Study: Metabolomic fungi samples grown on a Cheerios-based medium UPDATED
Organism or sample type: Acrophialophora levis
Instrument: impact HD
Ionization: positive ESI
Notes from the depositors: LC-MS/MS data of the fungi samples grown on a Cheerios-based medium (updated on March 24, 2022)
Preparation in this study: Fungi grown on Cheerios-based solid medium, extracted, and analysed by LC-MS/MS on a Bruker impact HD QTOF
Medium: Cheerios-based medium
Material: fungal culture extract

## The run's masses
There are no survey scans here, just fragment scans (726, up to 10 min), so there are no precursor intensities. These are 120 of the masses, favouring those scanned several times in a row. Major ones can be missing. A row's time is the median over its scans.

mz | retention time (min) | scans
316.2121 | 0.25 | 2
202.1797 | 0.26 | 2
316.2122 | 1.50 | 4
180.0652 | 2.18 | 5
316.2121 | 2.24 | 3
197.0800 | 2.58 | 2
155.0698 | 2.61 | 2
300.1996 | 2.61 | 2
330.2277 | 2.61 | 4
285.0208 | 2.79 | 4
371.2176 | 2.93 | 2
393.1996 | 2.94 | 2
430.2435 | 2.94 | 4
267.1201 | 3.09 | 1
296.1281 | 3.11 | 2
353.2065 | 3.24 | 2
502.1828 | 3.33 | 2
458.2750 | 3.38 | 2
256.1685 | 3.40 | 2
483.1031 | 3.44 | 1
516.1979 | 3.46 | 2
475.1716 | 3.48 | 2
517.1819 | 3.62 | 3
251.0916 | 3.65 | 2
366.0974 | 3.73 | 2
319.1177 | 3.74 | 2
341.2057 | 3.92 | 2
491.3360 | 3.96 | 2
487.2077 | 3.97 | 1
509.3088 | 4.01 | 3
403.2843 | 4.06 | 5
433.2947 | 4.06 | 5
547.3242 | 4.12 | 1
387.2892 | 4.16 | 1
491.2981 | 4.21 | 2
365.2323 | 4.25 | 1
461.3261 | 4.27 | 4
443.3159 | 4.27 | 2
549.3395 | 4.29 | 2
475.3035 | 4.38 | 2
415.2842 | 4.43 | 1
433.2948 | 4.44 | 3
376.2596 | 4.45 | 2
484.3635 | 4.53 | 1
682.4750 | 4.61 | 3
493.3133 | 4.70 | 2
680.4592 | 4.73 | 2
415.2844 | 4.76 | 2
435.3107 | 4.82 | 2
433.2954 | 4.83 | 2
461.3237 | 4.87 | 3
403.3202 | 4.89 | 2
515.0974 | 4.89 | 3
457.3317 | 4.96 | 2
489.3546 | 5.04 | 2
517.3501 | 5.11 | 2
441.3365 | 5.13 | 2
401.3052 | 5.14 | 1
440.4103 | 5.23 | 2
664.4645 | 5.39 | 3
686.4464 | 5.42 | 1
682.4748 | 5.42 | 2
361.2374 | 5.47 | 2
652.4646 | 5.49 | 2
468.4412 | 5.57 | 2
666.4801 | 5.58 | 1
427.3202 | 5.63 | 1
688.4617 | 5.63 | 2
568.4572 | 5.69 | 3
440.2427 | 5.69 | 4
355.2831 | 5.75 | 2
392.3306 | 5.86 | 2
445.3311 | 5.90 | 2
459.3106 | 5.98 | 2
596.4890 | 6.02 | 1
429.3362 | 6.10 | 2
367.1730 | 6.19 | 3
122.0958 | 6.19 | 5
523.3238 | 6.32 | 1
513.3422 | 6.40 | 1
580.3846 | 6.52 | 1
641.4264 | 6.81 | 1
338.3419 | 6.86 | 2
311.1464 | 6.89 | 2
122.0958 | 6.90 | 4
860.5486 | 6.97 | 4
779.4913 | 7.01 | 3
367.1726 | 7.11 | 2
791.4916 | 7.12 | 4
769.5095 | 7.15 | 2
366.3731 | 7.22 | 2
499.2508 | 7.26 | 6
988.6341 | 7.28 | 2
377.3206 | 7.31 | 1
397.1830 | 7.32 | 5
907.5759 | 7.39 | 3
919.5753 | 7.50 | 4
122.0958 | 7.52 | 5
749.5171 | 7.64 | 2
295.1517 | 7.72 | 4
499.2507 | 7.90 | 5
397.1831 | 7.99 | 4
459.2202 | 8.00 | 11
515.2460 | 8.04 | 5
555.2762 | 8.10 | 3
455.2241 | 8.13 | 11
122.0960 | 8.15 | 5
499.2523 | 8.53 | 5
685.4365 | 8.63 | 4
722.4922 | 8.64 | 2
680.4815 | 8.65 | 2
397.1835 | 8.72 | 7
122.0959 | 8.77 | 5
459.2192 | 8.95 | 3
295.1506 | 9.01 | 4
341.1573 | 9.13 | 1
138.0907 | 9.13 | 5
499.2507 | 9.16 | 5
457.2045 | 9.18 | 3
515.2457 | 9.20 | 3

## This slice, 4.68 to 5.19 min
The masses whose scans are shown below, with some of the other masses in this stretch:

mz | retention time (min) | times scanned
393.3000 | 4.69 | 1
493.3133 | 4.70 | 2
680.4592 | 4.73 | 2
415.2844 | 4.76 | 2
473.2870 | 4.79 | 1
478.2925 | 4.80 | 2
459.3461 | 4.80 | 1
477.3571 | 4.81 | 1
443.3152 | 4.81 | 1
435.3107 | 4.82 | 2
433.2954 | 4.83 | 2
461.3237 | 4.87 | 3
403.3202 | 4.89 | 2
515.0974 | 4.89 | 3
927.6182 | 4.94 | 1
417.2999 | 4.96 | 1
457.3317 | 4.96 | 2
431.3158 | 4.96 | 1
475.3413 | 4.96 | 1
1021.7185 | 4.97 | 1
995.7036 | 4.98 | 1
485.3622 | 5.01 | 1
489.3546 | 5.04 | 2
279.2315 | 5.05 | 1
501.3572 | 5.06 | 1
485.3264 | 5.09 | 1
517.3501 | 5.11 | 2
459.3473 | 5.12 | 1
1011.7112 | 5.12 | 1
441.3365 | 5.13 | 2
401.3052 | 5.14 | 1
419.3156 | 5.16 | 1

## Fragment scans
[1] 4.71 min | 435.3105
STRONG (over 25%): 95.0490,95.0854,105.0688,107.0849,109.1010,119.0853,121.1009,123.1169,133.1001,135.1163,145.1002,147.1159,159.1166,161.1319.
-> Ion formula C26H43O5+; adduct and structure open. Estimated probability 0.98.
Assigned peaks: 95.0490 = C6H7O+; 95.0854 = C7H11+; 105.0688 = C8H9+; 107.0849 = C8H11+; 109.1010 = C8H13+; 119.0853 = C9H11+; 121.1009 = C9H13+; 123.1169 = C9H15+; 133.1001 = C10H13+; 135.1163 = C10H15+; 145.1002 = C11H13+; 147.1159 = C11H15+; 159.1166 = C12H15+; 161.1319 = C12H17+

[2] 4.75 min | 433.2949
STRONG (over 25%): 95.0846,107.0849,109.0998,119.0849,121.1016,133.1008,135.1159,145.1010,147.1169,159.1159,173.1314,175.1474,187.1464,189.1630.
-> Best ion formula, uncertain: C26H41O5+. Estimated probability 0.65.
Assigned peaks: 95.0846 = C7H11+; 107.0849 = C8H11+; 109.0998 = C8H13+; 119.0849 = C9H11+; 121.1016 = C9H13+; 133.1008 = C10H13+; 135.1159 = C10H15+; 145.1010 = C11H13+; 147.1169 = C11H15+; 159.1159 = C12H15+; 173.1314 = C13H17+; 175.1474 = C13H19+; 189.1630 = C14H21+

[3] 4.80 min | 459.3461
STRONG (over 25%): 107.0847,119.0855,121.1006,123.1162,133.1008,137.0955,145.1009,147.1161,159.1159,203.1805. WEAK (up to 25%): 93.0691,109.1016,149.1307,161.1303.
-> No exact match. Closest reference: Orbifomitellic acid, CC(C)=CCCC(C)C1CCC2(C)C3=C(CCC12C)C1(C)CCC(O)C(C)(C(=O)O)C1CC3=O ([M+H]+ 471.3469), shifted by -12.0000 (-C). That gives C29H46O4 ([M+H]+). The link is tentative.
Assigned peaks: 93.0691 = C7H9+; 107.0847 = C8H11+; 109.1016 = C8H13+; 119.0855 = C9H11+; 121.1006 = C9H13+; 123.1162 = C9H15+; 133.1008 = C10H13+; 137.0955 = C9H13O+; 145.1009 = C11H13+; 147.1161 = C11H15+; 159.1159 = C12H15+

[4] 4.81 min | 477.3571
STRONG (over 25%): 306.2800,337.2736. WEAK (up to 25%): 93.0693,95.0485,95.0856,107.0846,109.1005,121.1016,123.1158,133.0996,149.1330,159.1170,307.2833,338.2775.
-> Best ion formula, uncertain: C29H49O5+. Estimated probability 0.62.
Assigned peaks: 93.0693 = C7H9+; 95.0485 = C6H7O+; 95.0856 = C7H11+; 107.0846 = C8H11+; 109.1005 = C8H13+; 121.1016 = C9H13+; 123.1158 = C9H15+; 159.1170 = C12H15+; 337.2736 = C21H37O3+

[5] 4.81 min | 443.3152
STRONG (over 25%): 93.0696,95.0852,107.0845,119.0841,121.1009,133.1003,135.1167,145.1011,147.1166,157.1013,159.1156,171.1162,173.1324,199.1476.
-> Ion formula C28H43O4+; adduct and structure open. Estimated probability 1.00.
Assigned peaks: 93.0696 = C7H9+; 95.0852 = C7H11+; 107.0845 = C8H11+; 119.0841 = C9H11+; 121.1009 = C9H13+; 133.1003 = C10H13+; 135.1167 = C10H15+; 145.1011 = C11H13+; 147.1166 = C11H15+; 157.1013 = C12H13+; 159.1156 = C12H15+; 171.1162 = C13H15+; 173.1324 = C13H17+; 199.1476 = C15H19+

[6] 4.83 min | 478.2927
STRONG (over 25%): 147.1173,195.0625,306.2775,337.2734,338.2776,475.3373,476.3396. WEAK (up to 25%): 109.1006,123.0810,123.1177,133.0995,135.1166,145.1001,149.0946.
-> LPE 18:2, C23H44NO7P, [M+H]+; lysophosphatidylethanolamine by its class-specific fragments. Double-bond position and branching are not determined.
Assigned peaks: 109.1006 = C8H13+; 135.1166 = C10H15+; 145.1001 = C11H13+; 147.1173 = C11H15+; 149.0946 = C10H13O+; 306.2775 = C20H36NO+; 337.2734 = C21H37O3+

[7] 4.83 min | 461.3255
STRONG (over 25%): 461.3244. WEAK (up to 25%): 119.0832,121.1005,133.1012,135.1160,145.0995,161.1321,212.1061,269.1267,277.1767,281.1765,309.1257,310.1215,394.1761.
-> Best ion formula, uncertain: C28H45O5+.

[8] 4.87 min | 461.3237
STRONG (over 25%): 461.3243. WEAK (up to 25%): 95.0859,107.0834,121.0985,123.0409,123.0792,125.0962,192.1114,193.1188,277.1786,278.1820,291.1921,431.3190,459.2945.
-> Best ion formula, uncertain: C26H46NaO5+. Estimated probability 0.59.
Assigned peaks: 95.0859 = C7H11+; 125.0962 = C8H13O+; 193.1188 = C10H18NaO2+; 277.1786 = C17H25O3+; 291.1921 = C16H28NaO3+; 461.3243 = C26H46NaO5+ precursor

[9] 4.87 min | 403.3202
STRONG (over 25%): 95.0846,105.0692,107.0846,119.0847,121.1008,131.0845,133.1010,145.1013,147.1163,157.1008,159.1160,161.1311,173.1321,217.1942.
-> Ion formula C26H43O3+; adduct and structure open. Estimated probability 0.99.
Assigned peaks: 95.0846 = C7H11+; 105.0692 = C8H9+; 107.0846 = C8H11+; 119.0847 = C9H11+; 121.1008 = C9H13+; 131.0845 = C10H11+; 133.1010 = C10H13+; 145.1013 = C11H13+; 147.1163 = C11H15+; 157.1008 = C12H13+; 159.1160 = C12H15+; 161.1311 = C12H17+; 173.1321 = C13H17+; 217.1942 = C16H25+

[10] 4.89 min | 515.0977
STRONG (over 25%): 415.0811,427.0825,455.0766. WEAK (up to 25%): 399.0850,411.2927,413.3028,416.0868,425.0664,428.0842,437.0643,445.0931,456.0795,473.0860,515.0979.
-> Ion C28H19O10+, likely [M+H]+ of C28H18O10; structure open. Estimated probability 0.86.
Ranked candidates for C28H18O10 [M+H]+: 0.06 CC(=O)OC1C2C(=O)c3c(C)cc(O)c4c3C1(COC4=O)C1=C2c2c(C)cc(O)c3c(=O)occ(c23)C1=O (in silico); 0.05 CC(=O)OC1C2C(=O)c3c(C)cc(O)c4c3C1(COC4=O)c1c2c2c(C)cc(=O)c3coc(O)c(c1=O)c23 (in silico); 0.89 not listed
Assigned peaks: 399.0850 = C24H15O6+; 415.0811 = C24H15O7+; 455.0766 = C26H15O8+ (loss of C2H4O2); 473.0860 = C26H17O9+ (loss of C2H2O); 515.0979 = C28H19O10+ precursor

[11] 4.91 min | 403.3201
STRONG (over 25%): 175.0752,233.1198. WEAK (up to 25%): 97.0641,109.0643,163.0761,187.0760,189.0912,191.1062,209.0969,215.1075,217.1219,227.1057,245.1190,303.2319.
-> Ion formula C26H43O3+; adduct and structure open. Estimated probability 0.90.
Assigned peaks: 97.0641 = C6H9O+; 109.0643 = C7H9O+; 175.0752 = C11H11O2+; 189.0912 = C12H13O2+; 191.1062 = C12H15O2+; 217.1219 = C14H17O2+; 303.2319 = C20H31O2+

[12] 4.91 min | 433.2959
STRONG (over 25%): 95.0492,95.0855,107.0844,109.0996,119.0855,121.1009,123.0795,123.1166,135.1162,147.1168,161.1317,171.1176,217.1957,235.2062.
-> Fragments with one fitting formula: 161.1317 C12H17+, 147.1168 C11H15+, 135.1162 C10H15+, 123.1166 C9H15+, 121.1009 C9H13+, 119.0855 C9H11+, 95.0855 C7H11+, 95.0492 C6H7O+. Formula: undetermined. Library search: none. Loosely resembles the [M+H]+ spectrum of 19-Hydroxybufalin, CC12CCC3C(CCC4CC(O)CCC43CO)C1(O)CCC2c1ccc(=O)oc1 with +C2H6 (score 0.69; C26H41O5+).

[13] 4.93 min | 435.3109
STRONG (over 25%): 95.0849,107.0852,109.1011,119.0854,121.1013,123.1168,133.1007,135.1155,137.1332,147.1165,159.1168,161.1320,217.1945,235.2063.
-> Ion formula C26H43O5+; adduct and structure open. Estimated probability 0.98.
Assigned peaks: 95.0849 = C7H11+; 107.0852 = C8H11+; 109.1011 = C8H13+; 119.0854 = C9H11+; 121.1013 = C9H13+; 123.1168 = C9H15+; 133.1007 = C10H13+; 135.1155 = C10H15+; 147.1165 = C11H15+; 159.1168 = C12H15+; 161.1320 = C12H17+; 217.1945 = C16H25+

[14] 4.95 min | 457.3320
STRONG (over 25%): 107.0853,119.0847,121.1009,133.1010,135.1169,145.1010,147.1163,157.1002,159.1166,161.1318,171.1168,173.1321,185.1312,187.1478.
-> Ion formula C29H45O4+; adduct and structure open. Estimated probability 0.93.
Assigned peaks: 107.0853 = C8H11+; 119.0847 = C9H11+; 121.1009 = C9H13+; 133.1010 = C10H13+; 135.1169 = C10H15+; 145.1010 = C11H13+; 147.1163 = C11H15+; 157.1002 = C12H13+; 159.1166 = C12H15+; 161.1318 = C12H17+; 171.1168 = C13H15+; 173.1321 = C13H17+; 185.1312 = C14H17+; 187.1478 = C14H19+

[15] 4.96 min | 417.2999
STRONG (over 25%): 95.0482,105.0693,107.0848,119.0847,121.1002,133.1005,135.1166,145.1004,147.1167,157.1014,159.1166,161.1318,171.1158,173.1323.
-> Level 3: related to the [M+H]+ ion of Orbifomitellic acid, CC(C)=CCCC(C)C1CCC2(C)C3=C(CCC12C)C1(C)CCC(O)C(C)(C(=O)O)C1CC3=O, with -C4H6 (-54.0470 Da). That gives C26H40O4 ([M+H]+). The scaffold is a hypothesis.
Assigned peaks: 95.0482 = C6H7O+; 105.0693 = C8H9+; 107.0848 = C8H11+; 119.0847 = C9H11+; 121.1002 = C9H13+; 133.1005 = C10H13+; 135.1166 = C10H15+; 145.1004 = C11H13+; 147.1167 = C11H15+; 157.1014 = C12H13+; 159.1166 = C12H15+; 161.1318 = C12H17+; 171.1158 = C13H15+; 173.1323 = C13H17+

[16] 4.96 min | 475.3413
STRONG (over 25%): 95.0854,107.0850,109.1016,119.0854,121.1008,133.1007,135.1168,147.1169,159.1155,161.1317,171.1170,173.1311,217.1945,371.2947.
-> Best ion formula, uncertain: C29H47O5+. Estimated probability 0.83.
Assigned peaks: 95.0854 = C7H11+; 107.0850 = C8H11+; 109.1016 = C8H13+; 119.0854 = C9H11+; 121.1008 = C9H13+; 133.1007 = C10H13+; 135.1168 = C10H15+; 147.1169 = C11H15+; 159.1155 = C12H15+; 161.1317 = C12H17+; 171.1170 = C13H15+; 173.1311 = C13H17+; 217.1945 = C16H25+; 371.2947 = C25H39O2+

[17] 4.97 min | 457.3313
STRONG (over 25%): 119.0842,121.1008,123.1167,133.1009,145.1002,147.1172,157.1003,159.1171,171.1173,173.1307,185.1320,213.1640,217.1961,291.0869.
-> Ion formula C29H45O4+; adduct and structure open. Estimated probability 0.98.
Assigned peaks: 119.0842 = C9H11+; 121.1008 = C9H13+; 123.1167 = C9H15+; 133.1009 = C10H13+; 145.1002 = C11H13+; 147.1172 = C11H15+; 157.1003 = C12H13+; 159.1171 = C12H15+; 185.1320 = C14H17+; 213.1640 = C16H21+

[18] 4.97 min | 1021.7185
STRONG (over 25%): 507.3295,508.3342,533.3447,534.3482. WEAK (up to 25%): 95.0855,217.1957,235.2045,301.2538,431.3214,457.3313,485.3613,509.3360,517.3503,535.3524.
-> Best ion formula, uncertain: C58H101O14+.

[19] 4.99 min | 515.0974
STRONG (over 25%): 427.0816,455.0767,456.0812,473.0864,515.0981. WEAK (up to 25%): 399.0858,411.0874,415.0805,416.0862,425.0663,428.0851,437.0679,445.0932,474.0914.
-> Ion C28H19O10+, likely [M+H]+ of C28H18O10; structure open. Estimated probability 0.88.
Ranked candidates for C28H18O10 [M+H]+: 0.06 CC(=O)OC1C2C(=O)c3c(C)cc(O)c4c3C1(COC4=O)C1=C2c2c(C)cc(O)c3c(=O)occ(c23)C1=O (in silico); 0.05 CC(=O)OC1C2C(=O)c3c(C)cc(O)c4c3C1(COC4=O)c1c2c2c(C)cc(=O)c3coc(O)c(c1=O)c23 (in silico); 0.89 not listed
Assigned peaks: 399.0858 = C24H15O6+; 415.0805 = C24H15O7+; 427.0816 = C25H15O7+ (loss of C3H4O3); 455.0767 = C26H15O8+ (loss of C2H4O2); 473.0864 = C26H17O9+ (loss of C2H2O); 515.0981 = C28H19O10+ precursor

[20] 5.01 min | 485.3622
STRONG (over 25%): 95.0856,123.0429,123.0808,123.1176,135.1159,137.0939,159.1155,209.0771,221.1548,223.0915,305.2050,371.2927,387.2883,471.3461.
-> Ion formula C31H49O4+; adduct and structure open.

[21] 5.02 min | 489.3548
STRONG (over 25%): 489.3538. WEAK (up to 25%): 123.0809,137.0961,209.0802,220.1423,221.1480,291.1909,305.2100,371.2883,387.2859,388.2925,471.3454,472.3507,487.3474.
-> Fragments with one fitting formula: 137.0961 C9H13O+. Formula: undetermined. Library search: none.

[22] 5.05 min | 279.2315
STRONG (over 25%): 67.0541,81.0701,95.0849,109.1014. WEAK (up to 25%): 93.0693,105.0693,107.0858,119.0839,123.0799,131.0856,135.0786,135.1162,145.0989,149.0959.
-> Ion formula C18H31O2+; adduct and structure open. Estimated probability 1.00. Class: Fatty Acyls.
Assigned peaks: 67.0541 = C5H7+; 81.0701 = C6H9+; 93.0693 = C7H9+; 95.0849 = C7H11+; 105.0693 = C8H9+; 107.0858 = C8H11+; 109.1014 = C8H13+; 131.0856 = C10H11+; 135.1162 = C10H15+; 149.0959 = C10H13O+

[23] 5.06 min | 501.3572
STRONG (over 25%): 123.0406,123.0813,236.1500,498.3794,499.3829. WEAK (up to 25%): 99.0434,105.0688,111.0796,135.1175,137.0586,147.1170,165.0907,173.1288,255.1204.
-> Best ion formula, uncertain: C31H49O5+. Some main peaks are unassigned, so the spectrum may be mixed.

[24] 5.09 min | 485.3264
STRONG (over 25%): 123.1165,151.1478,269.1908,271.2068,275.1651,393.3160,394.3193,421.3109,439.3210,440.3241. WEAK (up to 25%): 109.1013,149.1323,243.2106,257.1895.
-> Ion C30H45O5+, likely [M+H]+ of C30H44O5; structure open.

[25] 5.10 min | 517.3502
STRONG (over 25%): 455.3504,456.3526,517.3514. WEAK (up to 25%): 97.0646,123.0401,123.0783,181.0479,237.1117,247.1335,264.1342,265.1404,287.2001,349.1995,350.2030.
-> Fragments with one fitting formula: 97.0646 C6H9O+. Formula: undetermined. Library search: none.

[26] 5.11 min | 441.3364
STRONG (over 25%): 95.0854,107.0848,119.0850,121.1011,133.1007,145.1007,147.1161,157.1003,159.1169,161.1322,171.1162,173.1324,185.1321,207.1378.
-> Ion formula C29H45O3+; adduct and structure open. Estimated probability 0.99.
Assigned peaks: 95.0854 = C7H11+; 107.0848 = C8H11+; 119.0850 = C9H11+; 121.1011 = C9H13+; 133.1007 = C10H13+; 145.1007 = C11H13+; 147.1161 = C11H15+; 157.1003 = C12H13+; 159.1169 = C12H15+; 161.1322 = C12H17+; 171.1162 = C13H15+; 173.1324 = C13H17+; 185.1321 = C14H17+; 207.1378 = C13H19O2+

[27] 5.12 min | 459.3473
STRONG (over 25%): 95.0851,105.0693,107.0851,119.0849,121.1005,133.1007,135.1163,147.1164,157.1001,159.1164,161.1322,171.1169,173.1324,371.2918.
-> Ion formula C29H47O4+; adduct and structure open. Estimated probability 1.00.
Assigned peaks: 95.0851 = C7H11+; 105.0693 = C8H9+; 107.0851 = C8H11+; 119.0849 = C9H11+; 121.1005 = C9H13+; 133.1007 = C10H13+; 135.1163 = C10H15+; 147.1164 = C11H15+; 157.1001 = C12H13+; 159.1164 = C12H15+; 161.1322 = C12H17+; 171.1169 = C13H15+; 173.1324 = C13H17+; 371.2918 = C25H39O2+ (loss of C4H8O2)

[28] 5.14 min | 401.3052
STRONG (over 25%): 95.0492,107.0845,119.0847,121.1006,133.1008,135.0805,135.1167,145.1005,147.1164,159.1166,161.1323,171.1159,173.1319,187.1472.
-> Ion formula C26H41O3+; adduct and structure open. Estimated probability 1.00.
Assigned peaks: 95.0492 = C6H7O+; 107.0845 = C8H11+; 119.0847 = C9H11+; 121.1006 = C9H13+; 133.1008 = C10H13+; 135.0805 = C9H11O+; 135.1167 = C10H15+; 145.1005 = C11H13+; 147.1164 = C11H15+; 159.1166 = C12H15+; 161.1323 = C12H17+; 171.1159 = C13H15+; 173.1319 = C13H17+; 187.1472 = C14H19+

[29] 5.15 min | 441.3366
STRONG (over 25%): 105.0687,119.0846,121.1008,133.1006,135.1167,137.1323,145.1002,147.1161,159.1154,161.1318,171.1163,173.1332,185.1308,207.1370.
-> Ion formula C29H45O3+; adduct and structure open. Estimated probability 0.99.
Assigned peaks: 105.0687 = C8H9+; 119.0846 = C9H11+; 121.1008 = C9H13+; 133.1006 = C10H13+; 135.1167 = C10H15+; 137.1323 = C10H17+; 145.1002 = C11H13+; 147.1161 = C11H15+; 159.1154 = C12H15+; 161.1318 = C12H17+; 171.1163 = C13H15+; 207.1370 = C13H19O2+

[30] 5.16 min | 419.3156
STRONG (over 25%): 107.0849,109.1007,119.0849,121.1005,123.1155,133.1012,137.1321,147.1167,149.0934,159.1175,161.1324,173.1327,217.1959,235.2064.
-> Ion formula C26H43O4+; adduct and structure open. Estimated probability 1.00.
Assigned peaks: 107.0849 = C8H11+; 109.1007 = C8H13+; 119.0849 = C9H11+; 121.1005 = C9H13+; 123.1155 = C9H15+; 133.1012 = C10H13+; 137.1321 = C10H17+; 147.1167 = C11H15+; 161.1324 = C12H17+; 173.1327 = C13H17+

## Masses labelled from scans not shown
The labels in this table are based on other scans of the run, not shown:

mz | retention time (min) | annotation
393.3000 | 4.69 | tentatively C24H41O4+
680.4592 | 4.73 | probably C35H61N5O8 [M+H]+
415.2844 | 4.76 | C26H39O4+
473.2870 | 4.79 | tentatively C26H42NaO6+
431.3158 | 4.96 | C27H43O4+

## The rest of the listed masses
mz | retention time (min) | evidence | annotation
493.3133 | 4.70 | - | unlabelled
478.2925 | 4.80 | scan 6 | LPE 18:2, C23H44NO7P [M+H]+
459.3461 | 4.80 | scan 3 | probably C29H46O4 [M+H]+
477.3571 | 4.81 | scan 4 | tentatively C29H49O5+
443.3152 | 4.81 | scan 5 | C28H43O4+
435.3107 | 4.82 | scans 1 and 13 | C26H43O5+
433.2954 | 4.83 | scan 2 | tentatively C26H41O5+
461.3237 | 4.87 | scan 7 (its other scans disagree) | tentatively C28H45O5+
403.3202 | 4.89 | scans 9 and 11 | C26H43O3+
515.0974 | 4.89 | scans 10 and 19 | probably C28H18O10 [M+H]+
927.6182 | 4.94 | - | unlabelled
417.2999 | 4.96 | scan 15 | probably C26H40O4 [M+H]+
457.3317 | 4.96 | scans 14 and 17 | C29H45O4+
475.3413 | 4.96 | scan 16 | tentatively C29H47O5+
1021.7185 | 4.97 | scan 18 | tentatively C58H101O14+
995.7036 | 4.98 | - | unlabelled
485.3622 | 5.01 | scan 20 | probably C31H49O4+
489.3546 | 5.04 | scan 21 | unlabelled
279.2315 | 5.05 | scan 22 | C18H31O2+
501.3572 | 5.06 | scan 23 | tentatively C31H49O5+ (the spectrum may be mixed)
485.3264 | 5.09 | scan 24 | probably C30H44O5 [M+H]+
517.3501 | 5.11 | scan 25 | unlabelled
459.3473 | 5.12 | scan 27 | C29H47O4+
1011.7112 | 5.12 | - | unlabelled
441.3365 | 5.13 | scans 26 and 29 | C29H45O3+
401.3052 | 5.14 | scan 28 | C26H41O3+
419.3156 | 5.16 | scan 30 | C26H43O4+